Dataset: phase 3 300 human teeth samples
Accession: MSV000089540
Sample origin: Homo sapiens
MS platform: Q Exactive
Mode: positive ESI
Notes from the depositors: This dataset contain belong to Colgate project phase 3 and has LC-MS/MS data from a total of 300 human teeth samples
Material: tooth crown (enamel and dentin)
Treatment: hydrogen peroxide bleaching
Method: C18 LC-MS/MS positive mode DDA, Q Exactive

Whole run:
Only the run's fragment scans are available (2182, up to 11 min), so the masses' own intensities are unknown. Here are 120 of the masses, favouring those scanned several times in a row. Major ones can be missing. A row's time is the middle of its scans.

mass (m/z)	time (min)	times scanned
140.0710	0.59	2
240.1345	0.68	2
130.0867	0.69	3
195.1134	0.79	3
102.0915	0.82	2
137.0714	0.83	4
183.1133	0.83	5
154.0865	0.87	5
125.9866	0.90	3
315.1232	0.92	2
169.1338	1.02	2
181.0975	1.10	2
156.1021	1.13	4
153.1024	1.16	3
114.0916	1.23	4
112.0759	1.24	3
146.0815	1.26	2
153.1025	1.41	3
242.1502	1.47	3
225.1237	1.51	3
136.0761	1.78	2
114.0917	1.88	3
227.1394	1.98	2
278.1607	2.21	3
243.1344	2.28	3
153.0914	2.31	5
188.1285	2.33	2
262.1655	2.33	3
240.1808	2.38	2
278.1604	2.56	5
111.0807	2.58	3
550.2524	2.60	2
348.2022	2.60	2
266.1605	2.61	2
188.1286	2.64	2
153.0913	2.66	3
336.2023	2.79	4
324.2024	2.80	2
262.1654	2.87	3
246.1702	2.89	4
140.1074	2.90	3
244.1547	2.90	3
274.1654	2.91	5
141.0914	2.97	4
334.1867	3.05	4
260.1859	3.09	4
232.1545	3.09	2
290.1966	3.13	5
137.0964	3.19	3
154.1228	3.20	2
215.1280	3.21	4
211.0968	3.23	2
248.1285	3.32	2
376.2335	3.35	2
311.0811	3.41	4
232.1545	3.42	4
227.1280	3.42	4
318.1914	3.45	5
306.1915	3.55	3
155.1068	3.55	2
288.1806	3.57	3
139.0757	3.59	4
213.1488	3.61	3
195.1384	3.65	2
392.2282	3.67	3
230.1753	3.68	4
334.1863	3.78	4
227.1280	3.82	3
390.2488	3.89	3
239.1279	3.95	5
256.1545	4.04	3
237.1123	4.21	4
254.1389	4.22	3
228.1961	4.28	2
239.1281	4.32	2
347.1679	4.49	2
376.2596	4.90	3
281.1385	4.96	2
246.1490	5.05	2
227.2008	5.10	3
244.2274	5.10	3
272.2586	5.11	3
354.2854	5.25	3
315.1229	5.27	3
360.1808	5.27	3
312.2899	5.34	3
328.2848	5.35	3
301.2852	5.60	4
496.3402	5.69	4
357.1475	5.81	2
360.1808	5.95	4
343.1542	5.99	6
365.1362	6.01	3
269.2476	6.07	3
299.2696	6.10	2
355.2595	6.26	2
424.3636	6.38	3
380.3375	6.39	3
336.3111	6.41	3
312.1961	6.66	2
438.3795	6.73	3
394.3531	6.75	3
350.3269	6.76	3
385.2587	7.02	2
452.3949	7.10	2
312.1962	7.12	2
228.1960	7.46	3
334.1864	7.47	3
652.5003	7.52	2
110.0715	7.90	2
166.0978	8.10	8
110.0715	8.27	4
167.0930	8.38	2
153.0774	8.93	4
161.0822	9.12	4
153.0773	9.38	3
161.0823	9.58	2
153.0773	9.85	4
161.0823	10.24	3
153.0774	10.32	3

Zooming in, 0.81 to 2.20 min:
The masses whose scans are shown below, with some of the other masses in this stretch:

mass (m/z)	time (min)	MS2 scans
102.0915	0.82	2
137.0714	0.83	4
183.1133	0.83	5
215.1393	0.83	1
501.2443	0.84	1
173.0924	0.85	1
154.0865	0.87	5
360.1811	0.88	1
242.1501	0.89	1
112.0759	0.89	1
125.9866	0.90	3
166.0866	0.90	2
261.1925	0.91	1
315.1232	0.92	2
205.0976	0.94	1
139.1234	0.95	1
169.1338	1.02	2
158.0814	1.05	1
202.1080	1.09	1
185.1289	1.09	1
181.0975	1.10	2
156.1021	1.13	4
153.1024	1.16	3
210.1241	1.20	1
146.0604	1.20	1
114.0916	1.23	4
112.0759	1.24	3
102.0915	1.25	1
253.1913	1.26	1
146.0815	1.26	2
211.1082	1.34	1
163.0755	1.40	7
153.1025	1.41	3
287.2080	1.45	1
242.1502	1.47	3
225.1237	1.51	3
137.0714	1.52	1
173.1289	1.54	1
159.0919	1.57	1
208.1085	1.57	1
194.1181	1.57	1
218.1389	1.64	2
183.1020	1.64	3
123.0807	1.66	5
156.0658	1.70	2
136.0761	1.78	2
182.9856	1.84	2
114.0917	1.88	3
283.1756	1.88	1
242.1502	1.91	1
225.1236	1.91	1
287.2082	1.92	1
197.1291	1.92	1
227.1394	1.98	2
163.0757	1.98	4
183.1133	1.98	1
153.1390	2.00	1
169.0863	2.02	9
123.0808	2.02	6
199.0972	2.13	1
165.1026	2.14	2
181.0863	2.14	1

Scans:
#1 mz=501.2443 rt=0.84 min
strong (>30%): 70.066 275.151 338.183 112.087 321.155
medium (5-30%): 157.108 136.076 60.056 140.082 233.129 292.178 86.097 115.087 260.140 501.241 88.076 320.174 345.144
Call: Tentatively Arg-Tyr-Tyr, NC(N)=NCCCC(N)C(=O)NC(Cc1ccc(O)cc1)C(=O)NC(Cc1ccc(O)cc1)C(=O)O or a related isomer (C24H32N6O6, [M+H]+). Confidence 0.53.
Peak assignments: 70.066: C4H8N+; 86.097: C5H12N+; 88.076: C4H10NO+; 112.087: C5H10N3+; 115.087: C5H11N2O+; 136.076: C8H10NO+; 140.082: C6H10N3O+; 157.108: C6H13N4O+; 233.129: C13H17N2O2+; 260.140: C14H18N3O2+; 292.178: C14H22N5O2+; 338.183: C15H24N5O4+; 345.144: C18H21N2O5+; 501.241: C24H33N6O6+ precursor

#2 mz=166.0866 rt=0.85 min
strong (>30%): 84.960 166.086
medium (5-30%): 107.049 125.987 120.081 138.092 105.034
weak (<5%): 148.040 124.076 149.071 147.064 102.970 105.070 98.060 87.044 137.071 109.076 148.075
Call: Composition C9H12NO2+; not identified further. Possibly formed in the source.

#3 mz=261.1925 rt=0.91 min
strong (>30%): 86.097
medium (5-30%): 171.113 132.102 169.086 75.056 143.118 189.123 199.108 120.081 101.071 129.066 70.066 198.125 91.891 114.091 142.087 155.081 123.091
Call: Ion formula probably C11H25N4O3+. Confidence 0.75.
Peak assignments: 70.066: C4H8N+; 75.056: C2H7N2O+; 86.097: C5H12N+; 101.071: C4H9N2O+; 114.091: C6H12NO+; 120.081: C8H10N+; 123.091: C7H11N2+; 129.066: C5H9N2O2+; 132.102: C6H14NO2+; 142.087: C7H12NO2+; 143.118: C7H15N2O+; 171.113: C8H15N2O2+ loss of C3H10N2O; 189.123: C8H17N2O3+ loss of C3H8N2

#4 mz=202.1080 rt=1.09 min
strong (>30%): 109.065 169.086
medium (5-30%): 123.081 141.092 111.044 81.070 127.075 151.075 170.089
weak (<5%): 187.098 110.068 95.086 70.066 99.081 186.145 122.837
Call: Ion formula probably C9H16NO4+. Confidence 0.79.
Peak assignments: 81.070: C6H9+; 109.065: C7H9O+ loss of C2H7NO3; 111.044: C6H7O2+ loss of C3H9NO2; 123.081: C8H11O+ loss of CH5NO3; 127.075: C7H11O2+ loss of C2H5NO2; 141.092: C8H13O2+ loss of CH3NO2

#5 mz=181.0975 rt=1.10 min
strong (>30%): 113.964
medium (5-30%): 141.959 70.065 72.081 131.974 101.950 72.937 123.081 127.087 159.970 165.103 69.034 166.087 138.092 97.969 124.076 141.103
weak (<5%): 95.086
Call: Composition C9H13N2O2+; not identified further. This scan alone may not settle the call. Much of the strong signal is not assigned to this ion.

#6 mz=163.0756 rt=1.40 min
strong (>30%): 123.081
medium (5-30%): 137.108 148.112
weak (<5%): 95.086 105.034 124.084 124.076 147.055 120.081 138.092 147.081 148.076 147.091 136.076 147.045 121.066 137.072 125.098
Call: Ion formula probably C10H11O2+. Confidence 0.87.
Chance of each structure for C10H10O2 [M+H]+: 38% 5-methylidene-3-oxatetracyclo[4.3.1.01,8.04,10]decan-2-one, C=C1C2CC3CC34C(=O)OC1C24; 4% Benzoylacetone, CC(=O)CC(=O)c1ccccc1; 58% other

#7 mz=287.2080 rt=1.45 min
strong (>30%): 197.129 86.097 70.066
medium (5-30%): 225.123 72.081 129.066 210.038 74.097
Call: Formula candidates: C13H27N4O3+ 0.71. If right, neutral C13H26N4O3, [M+H]+. If C13H27N4O3+: assigned product ions: 197.129 C10H17N2O2+, 129.066 C5H9N2O2+, 86.097 C5H12N+, 74.097 C4H12N+, 72.081 C4H10N+, 70.066 C4H8N+.

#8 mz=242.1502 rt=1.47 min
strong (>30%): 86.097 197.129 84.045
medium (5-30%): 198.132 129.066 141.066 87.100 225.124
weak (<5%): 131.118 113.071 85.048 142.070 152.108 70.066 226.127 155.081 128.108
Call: Tentatively CC(C)CC1NC(=O)C(CCC(N)=O)NC1=O or a related isomer (C11H19N3O3, [M+H]+). Confidence 0.51. Likely class: Carboxylic acids and derivatives.
Peak assignments: 84.045: C4H6NO+; 86.097: C5H12N+; 129.066: C5H9N2O2+; 141.066: C6H9N2O2+; 197.129: C10H17N2O2+ loss of CH3NO; 225.124: C11H17N2O3+ loss of NH3

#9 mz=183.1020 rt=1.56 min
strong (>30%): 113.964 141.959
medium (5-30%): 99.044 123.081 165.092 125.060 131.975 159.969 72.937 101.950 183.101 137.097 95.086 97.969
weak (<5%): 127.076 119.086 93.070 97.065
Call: Ion C10H15O3+, likely [M+H]+ of C10H14O3; structure open. Much of the strong signal is not assigned to this ion.

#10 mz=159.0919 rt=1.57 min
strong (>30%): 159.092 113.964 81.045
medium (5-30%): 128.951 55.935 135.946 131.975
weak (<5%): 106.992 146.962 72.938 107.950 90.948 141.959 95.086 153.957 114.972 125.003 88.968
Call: Ion C10H11N2+, likely [M+H]+ of C10H10N2; structure open.

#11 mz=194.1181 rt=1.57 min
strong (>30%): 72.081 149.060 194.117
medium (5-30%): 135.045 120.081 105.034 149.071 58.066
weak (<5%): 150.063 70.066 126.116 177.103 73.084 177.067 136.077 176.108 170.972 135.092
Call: Ion C11H16NO2+, likely [M+H]+ of C11H15NO2; structure open. Confidence 0.87.
Peak assignments: 58.066: C3H8N+; 70.066: C4H8N+; 72.081: C4H10N+; 105.034: C7H5O+ loss of C4H11NO; 120.081: C8H10N+ loss of C3H6O2; 135.045: C8H7O2+ loss of C3H9N; 149.060: C9H9O2+ loss of C2H7N; 194.117: C11H16NO2+ precursor
Chance of each structure for C11H15NO2 [M+H]+: 40% 2-(Dimethylamino)ethyl benzoate, CN(C)CCOC(=O)c1ccccc1; 60% other

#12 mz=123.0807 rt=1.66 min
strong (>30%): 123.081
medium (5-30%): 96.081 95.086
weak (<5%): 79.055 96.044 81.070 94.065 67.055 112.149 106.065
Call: Ion C8H11O+, likely [M+H]+ of C8H10O; structure open.

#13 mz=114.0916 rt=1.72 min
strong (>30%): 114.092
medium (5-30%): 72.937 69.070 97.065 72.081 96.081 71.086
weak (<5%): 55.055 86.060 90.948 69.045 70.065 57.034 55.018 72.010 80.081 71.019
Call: Ion C6H12NO+, likely [M+H]+ of C6H11NO; structure open. Confidence 0.86.
Peak assignments: 55.018: C3H3O+ loss of C3H9N; 55.055: C4H7+ loss of C2H5NO; 57.034: C3H5O+ loss of C3H7N; 69.070: C5H9+ loss of CH3NO; 70.065: C4H8N+ loss of C2H4O; 71.086: C5H11+ loss of HNCO; 72.081: C4H10N+ loss of C2H2O; 86.060: C4H8NO+ loss of C2H4; 96.081: C6H10N+ loss of H2O; 97.065: C6H9O+ loss of NH3; 114.092: C6H12NO+ precursor

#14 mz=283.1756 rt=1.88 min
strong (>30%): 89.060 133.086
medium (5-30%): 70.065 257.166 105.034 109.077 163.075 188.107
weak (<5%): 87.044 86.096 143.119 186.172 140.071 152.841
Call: By mass alone: 133.086 C6H13O3+, 109.077 C6H9N2+, 89.060 C4H9O2+, 70.065 C4H8N+.

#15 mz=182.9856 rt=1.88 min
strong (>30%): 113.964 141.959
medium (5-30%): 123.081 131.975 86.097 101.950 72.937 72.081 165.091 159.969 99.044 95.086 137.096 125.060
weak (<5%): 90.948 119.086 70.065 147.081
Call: Reads as iron adduct ion (FeC5H7N2O2+). Confidence 0.70.

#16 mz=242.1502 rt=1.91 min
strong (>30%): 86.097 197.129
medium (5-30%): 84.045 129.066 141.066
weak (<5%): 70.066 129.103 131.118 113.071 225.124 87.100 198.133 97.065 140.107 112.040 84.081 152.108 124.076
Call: Tentatively CC(C)CC1NC(=O)C(CCC(N)=O)NC1=O or a related isomer (C11H19N3O3, [M+H]+). Confidence 0.51. Likely class: Carboxylic acids and derivatives.
Peak assignments: 84.045: C4H6NO+; 86.097: C5H12N+; 129.066: C5H9N2O2+; 141.066: C6H9N2O2+; 197.129: C10H17N2O2+ loss of CH3NO

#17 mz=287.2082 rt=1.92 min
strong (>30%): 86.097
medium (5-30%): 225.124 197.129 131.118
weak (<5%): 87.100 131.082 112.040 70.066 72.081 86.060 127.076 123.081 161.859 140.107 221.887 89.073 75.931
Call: Formula candidates: C13H27N4O3+ 0.74. If right, neutral C13H26N4O3, [M+H]+. If C13H27N4O3+: assigned ions: 197.129 C10H17N2O2+, 131.118 C6H15N2O+, 131.082 C5H11N2O2+, 86.097 C5H12N+.

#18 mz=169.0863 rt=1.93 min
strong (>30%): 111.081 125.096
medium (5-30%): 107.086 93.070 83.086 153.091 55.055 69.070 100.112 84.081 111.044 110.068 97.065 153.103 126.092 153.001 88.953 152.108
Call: Losses from the precursor: CO2 to 125.096, C3H2O3 to 83.086. By mass alone: 125.096 C8H13O+, 111.081 C7H11O+, 111.044 C6H7O2+, 107.086 C8H11+, 97.065 C6H9O+, 93.070 C7H9+, 83.086 C6H11+, 69.070 C5H9+, 55.055 C4H7+.

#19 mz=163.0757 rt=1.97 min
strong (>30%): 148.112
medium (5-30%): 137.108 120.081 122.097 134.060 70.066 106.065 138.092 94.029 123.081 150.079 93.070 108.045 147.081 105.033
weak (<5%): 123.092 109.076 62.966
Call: By mass alone: 123.081 C8H11O+, 108.045 C6H6NO+, 106.065 C7H8N+, 93.070 C7H9+, 70.066 C4H8N+.

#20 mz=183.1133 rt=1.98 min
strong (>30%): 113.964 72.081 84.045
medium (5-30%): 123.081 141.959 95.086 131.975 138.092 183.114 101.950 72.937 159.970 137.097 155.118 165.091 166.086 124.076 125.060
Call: Composition C9H15N2O2+; not identified further. This scan alone may not settle the call. Confidence 0.95.
Peak assignments: 72.081: C4H10N+; 84.045: C4H6NO+ loss of C5H9NO; 95.086: C7H11+ loss of C2H4N2O2; 123.081: C8H11O+ loss of CH4N2O; 124.076: C7H10NO+ loss of C2H5NO; 125.060: C7H9O2+ loss of C2H6N2; 138.092: C8H12NO+ loss of CH3NO; 155.118: C8H15N2O+ loss of CO; 166.086: C9H12NO2+ loss of NH3; 183.114: C9H15N2O2+ precursor

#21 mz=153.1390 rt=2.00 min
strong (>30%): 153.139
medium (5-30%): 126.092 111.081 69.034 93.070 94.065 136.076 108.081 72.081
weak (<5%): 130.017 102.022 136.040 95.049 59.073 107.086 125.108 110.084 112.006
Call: Composition C9H17N2+; not identified further.

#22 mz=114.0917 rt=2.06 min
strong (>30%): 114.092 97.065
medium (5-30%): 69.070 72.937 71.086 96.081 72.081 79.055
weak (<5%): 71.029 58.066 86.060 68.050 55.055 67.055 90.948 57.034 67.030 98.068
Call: Ion C6H12NO+, likely [M+H]+ of C6H11NO; structure open. Confidence 0.89.
Peak assignments: 55.055: C4H7+ loss of C2H5NO; 57.034: C3H5O+ loss of C3H7N; 58.066: C3H8N+ loss of C3H4O; 67.055: C5H7+ loss of CH5NO; 68.050: C4H6N+ loss of C2H6O; 69.070: C5H9+ loss of CH3NO; 71.086: C5H11+ loss of HNCO; 72.081: C4H10N+ loss of C2H2O; 79.055: C6H7+ loss of H2O + NH3; 86.060: C4H8NO+ loss of C2H4; 96.081: C6H10N+ loss of H2O; 97.065: C6H9O+ loss of NH3; 114.092: C6H12NO+ precursor

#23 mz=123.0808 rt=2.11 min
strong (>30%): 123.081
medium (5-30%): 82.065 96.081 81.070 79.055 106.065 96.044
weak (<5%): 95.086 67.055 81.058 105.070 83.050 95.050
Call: Ion C8H11O+, likely [M+H]+ of C8H10O; structure open.

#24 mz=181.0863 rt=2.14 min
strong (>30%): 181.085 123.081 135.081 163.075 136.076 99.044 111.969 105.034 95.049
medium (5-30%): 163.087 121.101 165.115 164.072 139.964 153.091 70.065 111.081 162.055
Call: Losses from the precursor: H2O to 163.075, CO to 153.091, CH2O2 to 135.081. By mass alone: 136.076 C8H10NO+, 135.081 C9H11O+, 123.081 C8H11O+, 121.101 C9H13+, 111.081 C7H11O+, 99.044 C5H7O2+, 95.049 C6H7O+, 70.065 C4H8N+.

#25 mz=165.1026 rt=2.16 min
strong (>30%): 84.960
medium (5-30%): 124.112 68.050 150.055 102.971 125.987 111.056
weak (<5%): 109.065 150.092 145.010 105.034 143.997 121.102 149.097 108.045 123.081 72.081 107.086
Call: Ion formula probably C9H13N2O+. This scan alone may not settle the call. Much of the strong signal is not assigned to this ion.

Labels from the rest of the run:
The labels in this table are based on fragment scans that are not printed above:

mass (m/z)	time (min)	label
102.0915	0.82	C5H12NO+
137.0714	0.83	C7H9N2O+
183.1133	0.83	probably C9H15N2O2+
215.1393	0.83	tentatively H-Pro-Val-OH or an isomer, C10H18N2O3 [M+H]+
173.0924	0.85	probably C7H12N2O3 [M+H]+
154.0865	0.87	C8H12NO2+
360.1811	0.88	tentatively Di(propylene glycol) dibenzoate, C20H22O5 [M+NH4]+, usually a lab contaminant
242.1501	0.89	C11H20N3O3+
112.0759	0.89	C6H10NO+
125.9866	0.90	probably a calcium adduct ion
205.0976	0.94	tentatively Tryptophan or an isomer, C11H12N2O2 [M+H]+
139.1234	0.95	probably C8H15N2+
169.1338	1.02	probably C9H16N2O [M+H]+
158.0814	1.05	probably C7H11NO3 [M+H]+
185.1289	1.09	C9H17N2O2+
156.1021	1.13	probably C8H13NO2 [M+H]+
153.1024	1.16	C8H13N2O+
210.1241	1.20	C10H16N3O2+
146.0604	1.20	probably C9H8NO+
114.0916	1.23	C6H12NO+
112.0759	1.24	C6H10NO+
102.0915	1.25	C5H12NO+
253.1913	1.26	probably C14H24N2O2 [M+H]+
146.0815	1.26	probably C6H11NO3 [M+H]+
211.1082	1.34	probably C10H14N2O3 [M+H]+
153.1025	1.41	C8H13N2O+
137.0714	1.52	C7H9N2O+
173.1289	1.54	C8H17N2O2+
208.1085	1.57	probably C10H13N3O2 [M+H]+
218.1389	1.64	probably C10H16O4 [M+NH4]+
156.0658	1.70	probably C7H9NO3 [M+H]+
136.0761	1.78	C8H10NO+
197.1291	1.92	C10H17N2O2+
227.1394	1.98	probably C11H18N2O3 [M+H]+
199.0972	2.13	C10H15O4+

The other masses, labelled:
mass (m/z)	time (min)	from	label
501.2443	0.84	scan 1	tentatively Arg-Tyr-Tyr or an isomer, C24H32N6O6 [M+H]+
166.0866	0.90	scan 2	probably C9H12NO2+
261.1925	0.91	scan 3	tentatively C11H25N4O3+
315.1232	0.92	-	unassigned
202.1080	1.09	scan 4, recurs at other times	tentatively C9H16NO4+ (perhaps background, or a peak's tail)
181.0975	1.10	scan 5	probably C9H13N2O2+ (the spectrum may be mixed)
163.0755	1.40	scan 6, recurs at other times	tentatively C10H11O2+ (perhaps background, or a peak's tail)
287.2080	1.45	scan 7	unassigned
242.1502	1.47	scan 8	tentatively CC(C)CC1NC(=O)C(CCC(N)=O)NC1=O or an isomer, C11H19N3O3 [M+H]+
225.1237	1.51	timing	probably [M+H-NH3]+ of the molecule that gives 242.1502 (tentatively CC(C)CC1NC(=O)C(CCC(N)=O)NC1=O or an isomer)
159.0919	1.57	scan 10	probably C10H10N2 [M+H]+
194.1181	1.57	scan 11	probably C11H15NO2 [M+H]+
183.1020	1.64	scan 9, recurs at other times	probably C10H14O3 [M+H]+ (the spectrum may be mixed) (perhaps background, or a peak's tail)
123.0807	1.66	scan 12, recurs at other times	probably C8H10O [M+H]+ (perhaps background, or a peak's tail)
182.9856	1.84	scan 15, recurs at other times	probably an iron adduct ion (perhaps background, or a peak's tail)
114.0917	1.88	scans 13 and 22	probably C6H11NO [M+H]+
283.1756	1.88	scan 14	unassigned
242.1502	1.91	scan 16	tentatively CC(C)CC1NC(=O)C(CCC(N)=O)NC1=O or an isomer, C11H19N3O3 [M+H]+
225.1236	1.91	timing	probably [M+H-NH3]+ of the molecule that gives 242.1502 (tentatively CC(C)CC1NC(=O)C(CCC(N)=O)NC1=O or an isomer)
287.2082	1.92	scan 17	unassigned
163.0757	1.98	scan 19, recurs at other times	unassigned (perhaps background, or a peak's tail)
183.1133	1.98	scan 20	probably C9H15N2O2+
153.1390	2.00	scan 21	probably C9H17N2+
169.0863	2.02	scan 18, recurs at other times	unassigned (perhaps background, or a peak's tail)
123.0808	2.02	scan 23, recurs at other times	probably C8H10O [M+H]+ (perhaps background, or a peak's tail)
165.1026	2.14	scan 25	tentatively C9H13N2O+ (the spectrum may be mixed)
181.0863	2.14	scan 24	unassigned

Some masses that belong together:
- At 1.47 min, 2 masses probably come from one molecule, tentatively CC(C)CC1NC(=O)C(CCC(N)=O)NC1=O or an isomer (C11H19N3O3): 242.1502 [M+H]+ and 225.1237 [M+H-NH3]+.
- At 1.91 min, 2 masses probably come from one molecule, tentatively CC(C)CC1NC(=O)C(CCC(N)=O)NC1=O or an isomer (C11H19N3O3): 242.1502 [M+H]+ and 225.1236 [M+H-NH3]+.